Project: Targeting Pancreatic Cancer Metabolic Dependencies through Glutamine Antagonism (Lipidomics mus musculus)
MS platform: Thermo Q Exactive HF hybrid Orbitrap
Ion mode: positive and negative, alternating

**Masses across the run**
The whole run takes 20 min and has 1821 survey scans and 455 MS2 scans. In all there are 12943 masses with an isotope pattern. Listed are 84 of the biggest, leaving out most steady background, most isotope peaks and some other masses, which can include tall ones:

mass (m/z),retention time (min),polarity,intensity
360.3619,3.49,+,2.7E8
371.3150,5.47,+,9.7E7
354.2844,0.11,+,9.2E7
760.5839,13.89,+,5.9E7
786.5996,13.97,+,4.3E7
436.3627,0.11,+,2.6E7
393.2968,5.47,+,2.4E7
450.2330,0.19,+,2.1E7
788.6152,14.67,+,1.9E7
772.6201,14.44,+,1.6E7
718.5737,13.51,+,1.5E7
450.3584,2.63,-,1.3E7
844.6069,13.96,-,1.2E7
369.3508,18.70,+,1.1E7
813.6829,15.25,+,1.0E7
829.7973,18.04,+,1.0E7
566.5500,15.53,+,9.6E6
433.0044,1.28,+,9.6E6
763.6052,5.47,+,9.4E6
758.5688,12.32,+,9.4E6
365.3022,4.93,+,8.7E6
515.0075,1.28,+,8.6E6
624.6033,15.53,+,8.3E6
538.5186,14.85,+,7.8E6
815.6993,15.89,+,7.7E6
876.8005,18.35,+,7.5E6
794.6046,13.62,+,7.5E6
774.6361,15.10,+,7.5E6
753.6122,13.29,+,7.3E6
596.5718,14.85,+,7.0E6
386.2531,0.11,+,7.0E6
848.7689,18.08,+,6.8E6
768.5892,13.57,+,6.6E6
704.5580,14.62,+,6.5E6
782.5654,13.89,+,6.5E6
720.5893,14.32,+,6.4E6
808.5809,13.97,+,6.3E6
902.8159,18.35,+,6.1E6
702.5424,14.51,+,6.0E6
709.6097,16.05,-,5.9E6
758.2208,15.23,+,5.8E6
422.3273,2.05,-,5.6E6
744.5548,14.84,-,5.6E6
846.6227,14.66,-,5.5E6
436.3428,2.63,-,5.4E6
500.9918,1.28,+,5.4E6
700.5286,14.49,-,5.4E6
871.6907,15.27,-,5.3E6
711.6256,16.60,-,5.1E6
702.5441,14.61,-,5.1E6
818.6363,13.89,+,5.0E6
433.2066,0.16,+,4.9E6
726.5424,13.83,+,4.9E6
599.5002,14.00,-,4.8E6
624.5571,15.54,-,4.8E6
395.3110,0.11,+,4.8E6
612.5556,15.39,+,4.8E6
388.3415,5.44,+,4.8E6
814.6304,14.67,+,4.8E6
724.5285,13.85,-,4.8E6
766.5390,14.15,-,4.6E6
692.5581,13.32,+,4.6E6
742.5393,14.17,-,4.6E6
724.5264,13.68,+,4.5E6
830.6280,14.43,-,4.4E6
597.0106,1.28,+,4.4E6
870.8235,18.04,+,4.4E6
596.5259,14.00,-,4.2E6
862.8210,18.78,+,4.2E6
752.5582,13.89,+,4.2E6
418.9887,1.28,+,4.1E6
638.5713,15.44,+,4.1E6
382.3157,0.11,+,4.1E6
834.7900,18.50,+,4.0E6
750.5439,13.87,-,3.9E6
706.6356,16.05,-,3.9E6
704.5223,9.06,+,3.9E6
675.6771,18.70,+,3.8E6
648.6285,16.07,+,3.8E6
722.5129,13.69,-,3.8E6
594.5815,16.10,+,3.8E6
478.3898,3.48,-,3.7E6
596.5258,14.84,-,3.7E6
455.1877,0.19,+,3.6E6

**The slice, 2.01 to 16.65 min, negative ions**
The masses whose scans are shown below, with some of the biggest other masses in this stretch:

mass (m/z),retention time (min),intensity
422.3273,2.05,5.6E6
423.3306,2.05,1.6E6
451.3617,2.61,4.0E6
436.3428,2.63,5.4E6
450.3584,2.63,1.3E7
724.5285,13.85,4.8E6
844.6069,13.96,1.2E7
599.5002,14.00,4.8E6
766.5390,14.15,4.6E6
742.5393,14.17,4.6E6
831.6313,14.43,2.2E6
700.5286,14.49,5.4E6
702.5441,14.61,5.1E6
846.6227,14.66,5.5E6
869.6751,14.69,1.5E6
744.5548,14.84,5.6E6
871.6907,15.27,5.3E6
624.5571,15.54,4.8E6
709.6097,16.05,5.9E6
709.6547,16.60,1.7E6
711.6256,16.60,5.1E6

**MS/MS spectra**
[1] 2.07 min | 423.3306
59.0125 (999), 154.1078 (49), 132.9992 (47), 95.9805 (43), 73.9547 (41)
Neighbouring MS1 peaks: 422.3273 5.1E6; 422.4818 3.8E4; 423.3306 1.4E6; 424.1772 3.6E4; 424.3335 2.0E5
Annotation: Tentative composition C25H44NO4-. The selected precursor is its M+1 isotope peak.

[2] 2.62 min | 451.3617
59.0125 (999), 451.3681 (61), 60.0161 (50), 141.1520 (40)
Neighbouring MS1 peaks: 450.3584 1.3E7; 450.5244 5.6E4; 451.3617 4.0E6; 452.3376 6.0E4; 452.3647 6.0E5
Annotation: Tentative composition C27H48NO4-. The selected precursor is its M+1 isotope peak.

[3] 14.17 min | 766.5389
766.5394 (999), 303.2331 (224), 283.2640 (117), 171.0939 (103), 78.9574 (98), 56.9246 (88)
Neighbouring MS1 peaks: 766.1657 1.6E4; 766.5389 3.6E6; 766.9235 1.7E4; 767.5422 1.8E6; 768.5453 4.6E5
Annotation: The ion is C43H77NO8P-.

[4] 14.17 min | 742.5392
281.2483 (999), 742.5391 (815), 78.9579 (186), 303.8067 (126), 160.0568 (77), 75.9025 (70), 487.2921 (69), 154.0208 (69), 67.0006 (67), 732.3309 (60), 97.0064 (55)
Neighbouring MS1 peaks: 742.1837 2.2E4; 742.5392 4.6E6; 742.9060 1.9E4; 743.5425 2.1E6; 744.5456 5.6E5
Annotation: Tentative composition C41H77NO8P-.

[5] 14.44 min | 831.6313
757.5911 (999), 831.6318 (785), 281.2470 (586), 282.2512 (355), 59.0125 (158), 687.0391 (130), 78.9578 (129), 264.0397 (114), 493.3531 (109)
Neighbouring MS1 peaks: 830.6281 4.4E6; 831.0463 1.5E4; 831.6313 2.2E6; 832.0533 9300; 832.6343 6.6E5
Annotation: The ion is C46H89NO9P-. The selected precursor is its M+1 isotope peak.

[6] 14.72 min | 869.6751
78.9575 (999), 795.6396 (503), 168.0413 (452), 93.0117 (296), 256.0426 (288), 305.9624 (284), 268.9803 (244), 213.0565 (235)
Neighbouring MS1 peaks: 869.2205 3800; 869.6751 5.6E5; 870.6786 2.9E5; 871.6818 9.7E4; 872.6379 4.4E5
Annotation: The ion is C49H94N2O8P-.

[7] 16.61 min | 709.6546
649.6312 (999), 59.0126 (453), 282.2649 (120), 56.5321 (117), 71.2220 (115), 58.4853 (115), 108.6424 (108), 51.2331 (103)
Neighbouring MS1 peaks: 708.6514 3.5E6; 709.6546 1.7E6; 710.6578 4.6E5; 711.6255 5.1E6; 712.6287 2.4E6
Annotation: Tentative composition C44H86NO5-. The selected precursor is its M+1 isotope peak.

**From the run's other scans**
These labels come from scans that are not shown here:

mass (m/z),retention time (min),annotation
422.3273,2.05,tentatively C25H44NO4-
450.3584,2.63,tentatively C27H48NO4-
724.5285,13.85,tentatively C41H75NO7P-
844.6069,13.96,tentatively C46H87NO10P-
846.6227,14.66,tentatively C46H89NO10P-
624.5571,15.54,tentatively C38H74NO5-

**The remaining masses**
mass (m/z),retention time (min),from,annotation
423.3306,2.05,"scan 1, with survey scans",probably an isotope peak of 422.3273
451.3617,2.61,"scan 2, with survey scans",probably an isotope peak of 450.3584
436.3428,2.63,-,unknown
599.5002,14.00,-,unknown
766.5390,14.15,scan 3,probably C43H77NO8P-
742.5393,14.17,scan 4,tentatively C41H77NO8P-
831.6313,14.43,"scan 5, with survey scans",probably an isotope peak of 830.6280
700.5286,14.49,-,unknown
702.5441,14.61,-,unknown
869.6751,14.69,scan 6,probably C49H94N2O8P-
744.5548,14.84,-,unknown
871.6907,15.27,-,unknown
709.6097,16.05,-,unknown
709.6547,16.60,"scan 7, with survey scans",probably an isotope peak of 708.6514
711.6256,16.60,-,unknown